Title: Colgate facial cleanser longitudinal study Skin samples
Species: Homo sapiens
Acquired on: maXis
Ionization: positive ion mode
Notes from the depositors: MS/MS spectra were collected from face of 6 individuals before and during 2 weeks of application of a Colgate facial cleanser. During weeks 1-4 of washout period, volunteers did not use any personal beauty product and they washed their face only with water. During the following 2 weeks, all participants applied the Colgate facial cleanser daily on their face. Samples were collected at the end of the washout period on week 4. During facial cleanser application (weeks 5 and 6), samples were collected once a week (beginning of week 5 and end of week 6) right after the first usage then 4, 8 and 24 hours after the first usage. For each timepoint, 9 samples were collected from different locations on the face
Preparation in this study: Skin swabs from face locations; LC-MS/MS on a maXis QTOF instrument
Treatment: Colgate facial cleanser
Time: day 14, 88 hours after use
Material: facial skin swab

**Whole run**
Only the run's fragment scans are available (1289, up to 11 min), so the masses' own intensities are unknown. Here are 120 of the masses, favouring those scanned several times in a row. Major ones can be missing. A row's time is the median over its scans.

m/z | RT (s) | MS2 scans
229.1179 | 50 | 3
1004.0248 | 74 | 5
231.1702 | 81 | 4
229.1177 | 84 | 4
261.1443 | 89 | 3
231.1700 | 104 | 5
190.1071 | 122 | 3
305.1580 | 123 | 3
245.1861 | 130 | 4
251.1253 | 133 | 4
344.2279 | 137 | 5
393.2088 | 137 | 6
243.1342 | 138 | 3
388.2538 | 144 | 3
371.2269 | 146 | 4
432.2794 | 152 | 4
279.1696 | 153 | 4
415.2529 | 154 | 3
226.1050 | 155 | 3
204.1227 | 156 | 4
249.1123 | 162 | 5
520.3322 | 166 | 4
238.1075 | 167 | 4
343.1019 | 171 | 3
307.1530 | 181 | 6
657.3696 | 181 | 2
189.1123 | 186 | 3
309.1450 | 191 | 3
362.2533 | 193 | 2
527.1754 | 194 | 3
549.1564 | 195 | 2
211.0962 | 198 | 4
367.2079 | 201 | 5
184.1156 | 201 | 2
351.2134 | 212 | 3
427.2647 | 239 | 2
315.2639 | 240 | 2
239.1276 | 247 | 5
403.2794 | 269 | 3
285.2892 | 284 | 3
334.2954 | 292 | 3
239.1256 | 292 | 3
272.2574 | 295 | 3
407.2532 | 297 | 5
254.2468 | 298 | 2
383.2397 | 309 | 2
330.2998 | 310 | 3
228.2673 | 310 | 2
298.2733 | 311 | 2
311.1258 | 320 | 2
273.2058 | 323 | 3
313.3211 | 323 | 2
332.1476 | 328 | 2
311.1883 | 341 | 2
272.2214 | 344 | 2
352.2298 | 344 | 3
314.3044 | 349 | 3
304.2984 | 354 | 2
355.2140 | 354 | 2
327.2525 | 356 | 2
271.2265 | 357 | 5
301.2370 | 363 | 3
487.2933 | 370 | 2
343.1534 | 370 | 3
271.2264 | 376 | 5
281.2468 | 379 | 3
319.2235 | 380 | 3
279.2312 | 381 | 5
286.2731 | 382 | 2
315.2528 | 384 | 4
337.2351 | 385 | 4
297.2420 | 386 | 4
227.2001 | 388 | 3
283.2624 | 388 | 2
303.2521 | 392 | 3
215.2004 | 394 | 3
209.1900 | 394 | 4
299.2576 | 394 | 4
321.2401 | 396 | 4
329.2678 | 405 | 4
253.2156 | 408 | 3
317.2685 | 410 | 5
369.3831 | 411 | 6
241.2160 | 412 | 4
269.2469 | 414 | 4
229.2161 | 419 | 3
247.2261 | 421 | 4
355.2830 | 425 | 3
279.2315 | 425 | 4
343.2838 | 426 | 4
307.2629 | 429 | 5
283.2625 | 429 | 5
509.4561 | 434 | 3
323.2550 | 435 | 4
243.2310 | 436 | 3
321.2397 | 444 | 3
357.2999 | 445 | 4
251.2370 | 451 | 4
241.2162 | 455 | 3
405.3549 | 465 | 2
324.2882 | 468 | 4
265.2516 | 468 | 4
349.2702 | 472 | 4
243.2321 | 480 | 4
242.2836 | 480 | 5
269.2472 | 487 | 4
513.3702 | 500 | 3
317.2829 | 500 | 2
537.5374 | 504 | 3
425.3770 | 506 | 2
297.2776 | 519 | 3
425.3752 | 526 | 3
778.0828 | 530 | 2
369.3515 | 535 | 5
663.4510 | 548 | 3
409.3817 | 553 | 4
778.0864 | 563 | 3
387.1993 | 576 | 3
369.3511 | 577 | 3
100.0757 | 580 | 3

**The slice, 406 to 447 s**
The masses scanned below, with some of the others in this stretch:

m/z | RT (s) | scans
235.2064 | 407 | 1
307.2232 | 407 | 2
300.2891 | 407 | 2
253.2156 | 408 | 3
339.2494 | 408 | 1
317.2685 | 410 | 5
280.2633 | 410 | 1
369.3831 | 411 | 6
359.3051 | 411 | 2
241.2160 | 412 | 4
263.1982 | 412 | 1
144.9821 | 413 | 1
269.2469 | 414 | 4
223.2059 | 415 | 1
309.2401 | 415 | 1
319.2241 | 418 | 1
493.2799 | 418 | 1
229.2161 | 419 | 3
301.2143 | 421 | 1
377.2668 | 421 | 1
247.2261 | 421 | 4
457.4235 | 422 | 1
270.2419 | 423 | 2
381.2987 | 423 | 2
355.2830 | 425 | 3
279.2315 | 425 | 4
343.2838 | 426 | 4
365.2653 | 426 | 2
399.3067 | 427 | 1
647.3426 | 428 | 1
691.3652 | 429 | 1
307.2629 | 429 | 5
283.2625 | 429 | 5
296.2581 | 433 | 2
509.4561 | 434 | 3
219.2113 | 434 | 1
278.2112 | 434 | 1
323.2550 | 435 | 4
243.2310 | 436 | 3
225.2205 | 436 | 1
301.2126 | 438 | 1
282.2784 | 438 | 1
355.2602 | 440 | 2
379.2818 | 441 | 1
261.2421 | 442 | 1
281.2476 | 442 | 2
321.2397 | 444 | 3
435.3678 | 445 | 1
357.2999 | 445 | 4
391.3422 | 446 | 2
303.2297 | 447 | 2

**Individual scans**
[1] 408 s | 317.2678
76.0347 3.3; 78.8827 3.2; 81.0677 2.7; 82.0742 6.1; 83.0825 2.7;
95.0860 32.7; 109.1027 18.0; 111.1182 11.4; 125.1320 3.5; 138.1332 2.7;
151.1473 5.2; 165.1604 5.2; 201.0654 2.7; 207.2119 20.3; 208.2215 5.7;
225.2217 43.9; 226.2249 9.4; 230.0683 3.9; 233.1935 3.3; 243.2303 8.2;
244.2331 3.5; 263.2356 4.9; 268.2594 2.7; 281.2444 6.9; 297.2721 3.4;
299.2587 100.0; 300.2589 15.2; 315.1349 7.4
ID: Likely the lipid MG 15:0 (C18H36O4, [M+H]+).
Annotated peaks:
- 95.0860: C7H11+
- 151.1473: C11H19+
- 207.2119: C15H27+
- 225.2217: C15H29O+ (loss of C3H8O3)
- 243.2303: C15H31O2+ (loss of C3H6O2)
- 263.2356: C18H31O+ (loss of 3 H2O)
- 299.2587: C18H35O3+ (loss of H2O)

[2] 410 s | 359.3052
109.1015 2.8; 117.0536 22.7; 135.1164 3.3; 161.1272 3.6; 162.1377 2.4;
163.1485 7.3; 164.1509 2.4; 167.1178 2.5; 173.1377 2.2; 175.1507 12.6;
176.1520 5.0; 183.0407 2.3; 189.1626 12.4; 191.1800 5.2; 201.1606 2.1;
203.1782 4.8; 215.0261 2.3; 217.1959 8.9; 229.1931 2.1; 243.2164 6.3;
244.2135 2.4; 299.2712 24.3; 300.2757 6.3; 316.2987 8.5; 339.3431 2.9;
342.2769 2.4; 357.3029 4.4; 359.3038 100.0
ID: Best ion formula, uncertain: C23H39N2O+. This scan alone may not settle the call.
Annotated peaks:
- 109.1015: C8H13+
- 135.1164: C10H15+
- 163.1485: C12H19+ (loss of C11H20N2O)
- 167.1178: C9H15N2O+ (loss of C14H24)
- 189.1626: C14H21+ (loss of C9H18N2O)
- 191.1800: C14H23+ (loss of C9H16N2O)
- 203.1782: C15H23+ (loss of C8H16N2O)
- 217.1959: C16H25+ (loss of C7H14N2O)
- 229.1931: C17H25+ (loss of C6H14N2O)
- 299.2712: C22H35+ (loss of CH4N2O)
- 316.2987: C22H38N+ (loss of HNCO)
- 342.2769: C23H36NO+ (loss of NH3)
- 359.3038: precursor

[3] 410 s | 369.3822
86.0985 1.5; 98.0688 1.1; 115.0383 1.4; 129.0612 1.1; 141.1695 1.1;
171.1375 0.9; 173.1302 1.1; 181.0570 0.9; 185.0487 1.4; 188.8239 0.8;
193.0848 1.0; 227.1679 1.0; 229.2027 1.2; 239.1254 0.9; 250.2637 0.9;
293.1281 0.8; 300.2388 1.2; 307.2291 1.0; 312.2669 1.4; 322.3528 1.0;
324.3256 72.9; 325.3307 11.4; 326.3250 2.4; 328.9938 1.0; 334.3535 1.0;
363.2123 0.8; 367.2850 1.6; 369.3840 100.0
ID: Tentatively Stearamidopropyl dimethylamine, CCCCCCCCCCCCCCCCCC(=O)NCCCN(C)C or a related isomer (C23H48N2O, [M+H]+). This scan alone may not settle the call.
Annotated peaks:
- 324.3256: C21H42NO+ (loss of C2H7N)
- 369.3840: precursor

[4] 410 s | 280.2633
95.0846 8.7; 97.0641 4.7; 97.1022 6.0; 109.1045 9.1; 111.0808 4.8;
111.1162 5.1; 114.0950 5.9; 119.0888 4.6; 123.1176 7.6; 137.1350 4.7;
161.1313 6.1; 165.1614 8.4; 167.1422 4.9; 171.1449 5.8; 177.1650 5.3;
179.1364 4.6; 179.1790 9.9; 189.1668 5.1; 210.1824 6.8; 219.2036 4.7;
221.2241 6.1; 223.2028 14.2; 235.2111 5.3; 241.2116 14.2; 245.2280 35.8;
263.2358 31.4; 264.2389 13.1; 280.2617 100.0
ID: Tentatively the lipid FA 18:2 amide (C18H33NO, [M+H]+).

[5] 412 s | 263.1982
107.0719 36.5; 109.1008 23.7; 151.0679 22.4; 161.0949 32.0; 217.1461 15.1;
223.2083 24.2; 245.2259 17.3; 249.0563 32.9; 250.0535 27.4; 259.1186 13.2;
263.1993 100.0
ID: Ion formula C15H28NaO2+; adduct and structure open. This ion alone may not settle the call. Much of the strong signal is not assigned to this ion.

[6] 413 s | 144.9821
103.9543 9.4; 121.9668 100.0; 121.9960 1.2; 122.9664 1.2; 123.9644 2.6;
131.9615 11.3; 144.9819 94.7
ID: Likely inorganic or metal-containing ion.

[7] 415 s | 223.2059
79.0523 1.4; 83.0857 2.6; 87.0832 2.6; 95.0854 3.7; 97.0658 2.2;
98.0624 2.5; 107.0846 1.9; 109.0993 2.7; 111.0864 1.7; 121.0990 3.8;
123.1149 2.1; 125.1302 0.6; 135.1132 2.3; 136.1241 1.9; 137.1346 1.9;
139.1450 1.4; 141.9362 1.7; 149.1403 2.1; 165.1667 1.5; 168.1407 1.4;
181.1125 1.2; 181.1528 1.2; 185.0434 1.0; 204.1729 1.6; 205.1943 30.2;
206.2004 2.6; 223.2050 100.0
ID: Ion C15H27O+, likely [M+H]+ of C15H26O; structure open. This scan alone may not settle the call.
Ranked candidates for C15H26O [M+H]+:
- b-Eudesmol, C=C1CCCC2(C)CCC(C(C)(C)O)CC12: 19%
- Bisabolol, CC(C)=CCCC(C)(O)C1CC=C(C)CC1: 9%
- other: 72%
Annotated peaks:
- 83.0857: C6H11+ (loss of C9H16O)
- 95.0854: C7H11+ (loss of C8H16O)
- 97.0658: C6H9O+ (loss of C9H18)
- 107.0846: C8H11+ (loss of C7H16O)
- 205.1943: C15H25+ (loss of H2O)
- 223.2050: precursor

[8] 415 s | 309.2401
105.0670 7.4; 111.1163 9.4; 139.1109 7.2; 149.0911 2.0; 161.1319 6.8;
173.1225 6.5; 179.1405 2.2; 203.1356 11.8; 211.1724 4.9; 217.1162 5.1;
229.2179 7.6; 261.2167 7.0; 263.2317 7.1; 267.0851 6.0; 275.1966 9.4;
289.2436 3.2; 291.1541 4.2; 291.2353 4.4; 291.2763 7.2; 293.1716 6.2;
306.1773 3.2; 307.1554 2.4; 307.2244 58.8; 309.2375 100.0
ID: Fragments with one fitting formula: 161.1319 C12H17+, 111.1163 C8H15+. Ranked ion formulas (unconfirmed): C19H33O3+ 0.32.

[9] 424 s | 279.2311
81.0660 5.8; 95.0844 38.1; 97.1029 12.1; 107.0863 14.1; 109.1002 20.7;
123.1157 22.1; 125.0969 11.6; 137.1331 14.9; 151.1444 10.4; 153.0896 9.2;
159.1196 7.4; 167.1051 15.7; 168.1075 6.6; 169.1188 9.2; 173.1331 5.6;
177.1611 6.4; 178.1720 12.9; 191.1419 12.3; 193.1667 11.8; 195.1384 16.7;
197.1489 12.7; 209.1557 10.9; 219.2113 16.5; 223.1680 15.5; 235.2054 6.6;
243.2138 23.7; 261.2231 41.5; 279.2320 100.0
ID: Ion formula C18H31O2+; adduct and structure open.
Annotated peaks:
- 95.0844: C7H11+ (loss of C11H20O2)
- 107.0863: C8H11+ (loss of C10H20O2)
- 109.1002: C8H13+ (loss of C10H18O2)
- 123.1157: C9H15+ (loss of C9H16O2)
- 125.0969: C8H13O+ (loss of C10H18O)
- 137.1331: C10H17+ (loss of C8H14O2)
- 153.0896: C9H13O2+ (loss of C9H18)
- 167.1051: C10H15O2+ (loss of C8H16)
- 191.1419: C13H19O+ (loss of C5H12O)
- 195.1384: C12H19O2+ (loss of C6H12)
- 219.2113: C16H27+ (loss of C2H4O2)
- 223.1680: C14H23O2+ (loss of C4H8)
- 235.2054: C16H27O+ (loss of C2H4O)
- 279.2320: precursor

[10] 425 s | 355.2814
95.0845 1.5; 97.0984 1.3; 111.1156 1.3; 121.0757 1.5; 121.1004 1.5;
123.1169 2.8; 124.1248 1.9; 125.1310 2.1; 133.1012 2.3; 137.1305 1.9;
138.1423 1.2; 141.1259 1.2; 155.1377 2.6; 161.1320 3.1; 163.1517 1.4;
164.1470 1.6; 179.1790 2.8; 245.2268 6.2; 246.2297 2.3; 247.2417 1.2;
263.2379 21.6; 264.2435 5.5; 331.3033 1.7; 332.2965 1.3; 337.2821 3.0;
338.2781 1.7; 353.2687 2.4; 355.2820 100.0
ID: Tentatively the lipid MG 18:2 (C21H38O4, [M+H]+).
Annotated peaks:
- 95.0845: C7H11+
- 111.1156: C8H15+
- 121.1004: C9H13+
- 123.1169: C9H15+
- 125.1310: C9H17+
- 133.1012: C10H13+
- 141.1259: C9H17O+
- 161.1320: C12H17+
- 179.1790: C13H23+ (loss of C8H16O4)
- 245.2268: C18H29+
- 247.2417: C18H31+ (loss of C3H8O4)
- 263.2379: C18H31O+ (loss of C3H8O3)
- 355.2820: precursor

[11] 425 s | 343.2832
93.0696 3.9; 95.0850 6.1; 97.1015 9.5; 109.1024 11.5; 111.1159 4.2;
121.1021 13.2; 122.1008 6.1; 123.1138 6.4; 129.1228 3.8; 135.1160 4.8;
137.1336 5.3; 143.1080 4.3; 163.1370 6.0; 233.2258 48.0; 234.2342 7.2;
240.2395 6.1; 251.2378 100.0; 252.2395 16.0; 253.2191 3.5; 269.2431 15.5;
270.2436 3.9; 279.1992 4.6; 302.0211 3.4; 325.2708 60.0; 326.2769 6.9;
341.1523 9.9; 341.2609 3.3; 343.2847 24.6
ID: Ion C20H39O4+, likely [M+H]+ of C20H38O4; structure open. Class: Glycerolipids.
Annotated peaks:
- 95.0850: C7H11+
- 97.1015: C7H13+
- 111.1159: C8H15+
- 121.1021: C9H13+
- 135.1160: C10H15+
- 137.1336: C10H17+
- 233.2258: C17H29+
- 251.2378: C17H31O+ (loss of C3H8O3)
- 325.2708: C20H37O3+ (loss of H2O)
- 343.2847: precursor

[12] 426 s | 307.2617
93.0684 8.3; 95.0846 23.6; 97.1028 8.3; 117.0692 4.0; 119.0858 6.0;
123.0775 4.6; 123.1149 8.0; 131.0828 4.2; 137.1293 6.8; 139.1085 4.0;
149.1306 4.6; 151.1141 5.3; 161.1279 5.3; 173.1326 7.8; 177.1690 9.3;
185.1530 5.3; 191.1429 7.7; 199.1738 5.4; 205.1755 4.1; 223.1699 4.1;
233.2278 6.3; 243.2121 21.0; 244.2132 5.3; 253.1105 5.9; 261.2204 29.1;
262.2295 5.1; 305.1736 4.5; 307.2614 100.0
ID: Ion C20H35O2+, likely [M+H]+ of C20H34O2; structure open.

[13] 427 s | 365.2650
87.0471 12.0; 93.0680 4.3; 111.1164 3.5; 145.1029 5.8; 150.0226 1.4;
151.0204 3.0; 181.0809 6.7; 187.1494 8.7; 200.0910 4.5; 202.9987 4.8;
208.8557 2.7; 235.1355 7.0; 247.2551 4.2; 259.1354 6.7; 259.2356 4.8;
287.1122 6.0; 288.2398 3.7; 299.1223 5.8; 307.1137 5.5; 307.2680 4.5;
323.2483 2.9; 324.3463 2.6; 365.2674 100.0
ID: Comes out with scan 11, and together they fit one molecule, C20H38O4, as [M+H]+ there and [M+Na]+ here. From this scan alone: Best ion formula, uncertain: C22H37O4+. This scan alone may not settle the call.

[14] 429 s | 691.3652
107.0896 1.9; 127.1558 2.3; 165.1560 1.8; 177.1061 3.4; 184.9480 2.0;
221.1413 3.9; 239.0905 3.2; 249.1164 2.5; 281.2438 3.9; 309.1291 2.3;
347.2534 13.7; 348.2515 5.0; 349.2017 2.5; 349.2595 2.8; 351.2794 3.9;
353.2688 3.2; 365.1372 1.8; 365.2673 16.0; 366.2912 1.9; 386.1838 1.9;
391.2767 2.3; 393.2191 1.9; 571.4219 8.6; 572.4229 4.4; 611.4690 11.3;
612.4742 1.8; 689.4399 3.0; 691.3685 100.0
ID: Best ion formula, uncertain: C35H56NaO12+. This scan alone may not settle the call.

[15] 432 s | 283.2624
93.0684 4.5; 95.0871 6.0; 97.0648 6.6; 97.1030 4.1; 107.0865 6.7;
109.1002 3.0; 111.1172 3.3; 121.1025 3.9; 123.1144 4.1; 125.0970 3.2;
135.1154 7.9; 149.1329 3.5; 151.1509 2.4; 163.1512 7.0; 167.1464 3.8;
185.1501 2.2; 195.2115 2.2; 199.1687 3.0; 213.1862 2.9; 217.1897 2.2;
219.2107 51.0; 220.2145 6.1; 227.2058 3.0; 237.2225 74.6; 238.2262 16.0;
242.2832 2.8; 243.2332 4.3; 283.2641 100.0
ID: Ion C18H35O2+, likely [M+H]+ of C18H34O2; structure open. Class: Fatty Acyls.
Annotated peaks:
- 93.0684: C7H9+
- 97.0648: C6H9O+ (loss of C12H26O)
- 107.0865: C8H11+
- 109.1002: C8H13+ (loss of C10H22O2)
- 111.1172: C8H15+ (loss of C10H20O2)
- 125.0970: C8H13O+ (loss of C10H22O)
- 135.1154: C10H15+
- 149.1329: C11H17+
- 199.1687: C12H23O2+ (loss of C6H12)
- 219.2107: C16H27+
- 237.2225: C16H29O+ (loss of C2H6O)
- 243.2332: C15H31O2+ (loss of C3H4)
- 283.2641: precursor

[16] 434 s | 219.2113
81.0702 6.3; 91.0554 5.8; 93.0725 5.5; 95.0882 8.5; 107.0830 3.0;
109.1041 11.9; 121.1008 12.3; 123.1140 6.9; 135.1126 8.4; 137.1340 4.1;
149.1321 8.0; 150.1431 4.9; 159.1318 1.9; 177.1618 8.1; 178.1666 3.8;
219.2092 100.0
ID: Ion formula C16H27+; adduct and structure open. This scan alone may not settle the call.

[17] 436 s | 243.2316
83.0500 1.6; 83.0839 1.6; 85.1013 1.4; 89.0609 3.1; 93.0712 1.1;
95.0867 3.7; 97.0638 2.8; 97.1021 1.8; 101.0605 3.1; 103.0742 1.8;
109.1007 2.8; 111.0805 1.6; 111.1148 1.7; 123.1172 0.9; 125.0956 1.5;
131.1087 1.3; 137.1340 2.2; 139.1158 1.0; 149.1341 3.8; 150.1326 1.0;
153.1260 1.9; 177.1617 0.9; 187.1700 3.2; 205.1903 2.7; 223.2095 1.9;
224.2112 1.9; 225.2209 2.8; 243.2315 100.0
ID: Ion C15H31O2+, likely [M+H]+ of C15H30O2; structure open. Class: Fatty Acyls.
Ranked candidates for C15H30O2 [M+H]+:
- Methyl tetradecanoate, CCCCCCCCCCCCCC(=O)OC: 16%
- Pentadecanoic acid, CCCCCCCCCCCCCCC(=O)O: 6%
- 9,11,11-trimethyldodecanoic acid, CC(CCCCCCCC(=O)O)CC(C)(C)C: 5%
- 7,11-dimethyltridecanoic acid, CCC(C)CCCC(C)CCCCCC(=O)O: 4%
- other: 69%
Annotated peaks:
- 83.0500: C5H7O+
- 85.1013: C6H13+ (loss of C9H18O2)
- 95.0867: C7H11+
- 97.0638: C6H9O+
- 97.1021: C7H13+ (loss of C8H18O2)
- 101.0605: C5H9O2+ (loss of C10H22)
- 103.0742: C5H11O2+ (loss of C10H20)
- 109.1007: C8H13+
- 111.0805: C7H11O+
- 123.1172: C9H15+
- 125.0956: C8H13O+
- 187.1700: C11H23O2+ (loss of C4H8)
- 225.2209: C15H29O+ (loss of H2O)
- 243.2315: precursor

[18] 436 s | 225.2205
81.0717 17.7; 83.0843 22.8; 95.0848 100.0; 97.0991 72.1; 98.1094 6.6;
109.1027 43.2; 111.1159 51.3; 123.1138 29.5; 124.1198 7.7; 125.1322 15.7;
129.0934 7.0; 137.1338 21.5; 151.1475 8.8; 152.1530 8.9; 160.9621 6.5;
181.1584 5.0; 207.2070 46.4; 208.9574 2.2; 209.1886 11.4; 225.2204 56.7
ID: Ion formula C15H29O+; adduct and structure open. This scan alone may not settle the call.

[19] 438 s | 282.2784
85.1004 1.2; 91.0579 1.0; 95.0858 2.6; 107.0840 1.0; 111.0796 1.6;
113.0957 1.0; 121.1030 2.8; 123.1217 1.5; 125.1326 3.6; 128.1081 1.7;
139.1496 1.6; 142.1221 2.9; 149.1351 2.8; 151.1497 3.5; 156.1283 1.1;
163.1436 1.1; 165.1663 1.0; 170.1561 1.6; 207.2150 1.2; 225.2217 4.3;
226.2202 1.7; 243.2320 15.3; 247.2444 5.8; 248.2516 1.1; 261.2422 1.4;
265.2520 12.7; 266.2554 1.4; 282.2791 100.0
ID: Ion formula C18H36NO+; adduct and structure open.

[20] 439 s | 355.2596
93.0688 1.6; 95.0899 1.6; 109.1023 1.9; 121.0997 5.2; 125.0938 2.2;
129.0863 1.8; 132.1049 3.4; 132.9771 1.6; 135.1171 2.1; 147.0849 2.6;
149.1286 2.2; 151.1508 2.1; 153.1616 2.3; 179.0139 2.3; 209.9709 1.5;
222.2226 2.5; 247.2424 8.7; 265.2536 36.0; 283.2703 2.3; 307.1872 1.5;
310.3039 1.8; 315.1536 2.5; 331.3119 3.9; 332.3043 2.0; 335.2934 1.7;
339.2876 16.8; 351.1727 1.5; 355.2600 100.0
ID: Fragments with one fitting formula: 135.1171 C10H15+, 109.1023 C8H13+.

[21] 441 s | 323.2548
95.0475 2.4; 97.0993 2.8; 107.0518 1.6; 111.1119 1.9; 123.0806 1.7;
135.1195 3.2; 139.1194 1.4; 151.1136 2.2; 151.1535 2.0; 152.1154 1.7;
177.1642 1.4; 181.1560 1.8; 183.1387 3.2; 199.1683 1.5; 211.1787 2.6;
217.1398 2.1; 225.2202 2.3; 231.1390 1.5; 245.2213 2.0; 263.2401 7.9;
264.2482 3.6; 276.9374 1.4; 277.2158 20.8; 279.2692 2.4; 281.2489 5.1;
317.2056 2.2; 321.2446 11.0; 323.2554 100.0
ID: Ion formula C20H35O3+; adduct and structure open. This scan alone may not settle the call.

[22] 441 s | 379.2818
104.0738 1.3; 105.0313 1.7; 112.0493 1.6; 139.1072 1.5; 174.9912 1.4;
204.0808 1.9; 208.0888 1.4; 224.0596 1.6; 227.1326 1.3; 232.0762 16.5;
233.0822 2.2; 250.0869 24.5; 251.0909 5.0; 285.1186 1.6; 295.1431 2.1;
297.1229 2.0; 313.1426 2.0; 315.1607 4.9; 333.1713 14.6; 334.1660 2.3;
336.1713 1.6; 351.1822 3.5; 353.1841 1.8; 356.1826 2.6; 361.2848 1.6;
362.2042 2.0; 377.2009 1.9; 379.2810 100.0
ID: Ion formula C21H40NaO4+; adduct and structure open. This ion alone may not settle the call.

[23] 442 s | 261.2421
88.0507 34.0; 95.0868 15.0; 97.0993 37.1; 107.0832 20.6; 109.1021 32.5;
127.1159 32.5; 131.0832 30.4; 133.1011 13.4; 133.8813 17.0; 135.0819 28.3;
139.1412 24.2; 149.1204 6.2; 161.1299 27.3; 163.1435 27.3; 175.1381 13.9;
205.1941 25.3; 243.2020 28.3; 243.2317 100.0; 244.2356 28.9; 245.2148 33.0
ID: Best ion formula, uncertain: C15H33O3+.

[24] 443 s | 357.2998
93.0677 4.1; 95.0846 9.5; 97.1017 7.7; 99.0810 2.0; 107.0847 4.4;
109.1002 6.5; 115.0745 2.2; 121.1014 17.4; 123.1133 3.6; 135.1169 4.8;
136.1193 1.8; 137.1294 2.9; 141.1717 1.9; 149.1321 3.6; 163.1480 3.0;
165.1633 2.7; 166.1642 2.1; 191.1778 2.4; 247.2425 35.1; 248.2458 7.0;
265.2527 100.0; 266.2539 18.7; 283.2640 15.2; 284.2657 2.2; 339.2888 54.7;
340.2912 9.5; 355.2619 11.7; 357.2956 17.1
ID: C21H40O4, [M+H]+: MG 18:1 or an isomer (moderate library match).
Annotated peaks:
- 95.0846: C7H11+
- 97.1017: C7H13+
- 99.0810: C6H11O+
- 107.0847: C8H11+
- 109.1002: C8H13+
- 121.1014: C9H13+
- 135.1169: C10H15+
- 149.1321: C11H17+
- 163.1480: C12H19+
- 165.1633: C12H21+ (loss of C9H20O4)
- 191.1778: C14H23+
- 247.2425: C18H31+
- 265.2527: C18H33O+ (loss of C3H8O3)
- 283.2640: C18H35O2+ (loss of C3H6O2)
- 339.2888: C21H39O3+ (loss of H2O)
- 357.2956: precursor

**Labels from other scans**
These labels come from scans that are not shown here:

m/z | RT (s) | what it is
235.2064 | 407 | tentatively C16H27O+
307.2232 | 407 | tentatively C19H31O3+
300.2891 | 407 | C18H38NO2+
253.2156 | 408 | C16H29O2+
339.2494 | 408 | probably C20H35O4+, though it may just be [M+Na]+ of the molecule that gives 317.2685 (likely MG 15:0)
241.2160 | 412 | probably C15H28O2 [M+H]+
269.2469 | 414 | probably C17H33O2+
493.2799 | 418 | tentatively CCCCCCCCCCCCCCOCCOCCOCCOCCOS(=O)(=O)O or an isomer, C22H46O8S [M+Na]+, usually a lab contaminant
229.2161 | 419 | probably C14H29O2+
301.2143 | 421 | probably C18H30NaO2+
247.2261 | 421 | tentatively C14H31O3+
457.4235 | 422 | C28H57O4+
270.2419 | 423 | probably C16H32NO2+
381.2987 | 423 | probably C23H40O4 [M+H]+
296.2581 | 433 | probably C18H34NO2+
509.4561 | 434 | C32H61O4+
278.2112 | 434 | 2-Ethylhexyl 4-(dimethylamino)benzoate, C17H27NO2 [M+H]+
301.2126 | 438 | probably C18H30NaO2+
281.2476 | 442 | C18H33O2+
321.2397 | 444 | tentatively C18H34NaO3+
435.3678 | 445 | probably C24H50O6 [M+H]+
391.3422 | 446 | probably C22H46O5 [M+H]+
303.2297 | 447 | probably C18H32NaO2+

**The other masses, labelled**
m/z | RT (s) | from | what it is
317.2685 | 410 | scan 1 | likely MG 15:0, C18H36O4 [M+H]+
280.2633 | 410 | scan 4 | tentatively FA 18:2 amide, C18H33NO [M+H]+
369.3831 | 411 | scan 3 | tentatively Stearamidopropyl dimethylamine or an isomer, C23H48N2O [M+H]+, usually a lab contaminant
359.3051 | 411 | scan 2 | tentatively C23H39N2O+
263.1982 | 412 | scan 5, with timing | probably [M+Na]+ of the molecule that gives 241.2160 (C15H28O2)
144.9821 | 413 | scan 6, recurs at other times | probably an inorganic or metal-containing ion (perhaps background, or a peak's tail)
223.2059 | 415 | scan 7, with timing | probably [M+H-H2O]+ of the molecule that gives 241.2160 (C15H28O2)
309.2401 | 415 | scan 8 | not assigned
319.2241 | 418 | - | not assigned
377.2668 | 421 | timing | probably [M+Na]+ of the molecule that gives 355.2830 (tentatively MG 18:2)
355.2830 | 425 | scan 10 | tentatively MG 18:2, C21H38O4 [M+H]+
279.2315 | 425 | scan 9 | C18H31O2+
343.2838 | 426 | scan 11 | probably C20H38O4 [M+H]+
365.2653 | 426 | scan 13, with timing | tentatively C22H37O4+, though it may just be [M+Na]+ of the molecule that gives 343.2838 (C20H38O4)
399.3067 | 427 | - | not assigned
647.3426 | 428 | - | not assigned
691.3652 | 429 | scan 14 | tentatively C35H56NaO12+
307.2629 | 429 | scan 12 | probably C20H34O2 [M+H]+
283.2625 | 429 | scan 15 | probably C18H34O2 [M+H]+
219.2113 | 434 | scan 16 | probably C16H27+
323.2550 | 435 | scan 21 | probably C20H35O3+
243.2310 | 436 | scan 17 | probably C15H30O2 [M+H]+
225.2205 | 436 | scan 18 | probably C15H29O+
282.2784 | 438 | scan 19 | probably C18H36NO+
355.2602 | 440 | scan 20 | not assigned
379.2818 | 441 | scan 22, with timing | probably [M+Na]+ of the molecule that gives 357.2999 (tentatively MG 18:1 or an isomer)
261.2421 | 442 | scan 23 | tentatively C15H33O3+
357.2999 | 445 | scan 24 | tentatively MG 18:1 or an isomer, C21H40O4 [M+H]+

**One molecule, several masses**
- At 412 s, 3 masses probably come from one molecule, C15H28O2: 241.2160 [M+H]+, 263.1982 [M+Na]+ and 223.2059 [M+H-H2O]+.
- At 425 s, 2 masses probably come from one molecule, tentatively MG 18:2 (C21H38O4): 355.2830 [M+H]+ and 377.2668 [M+Na]+.
- At 445 s, 2 masses probably come from one molecule, tentatively MG 18:1 or an isomer (C21H40O4): 357.2999 [M+H]+ and 379.2818 [M+Na]+.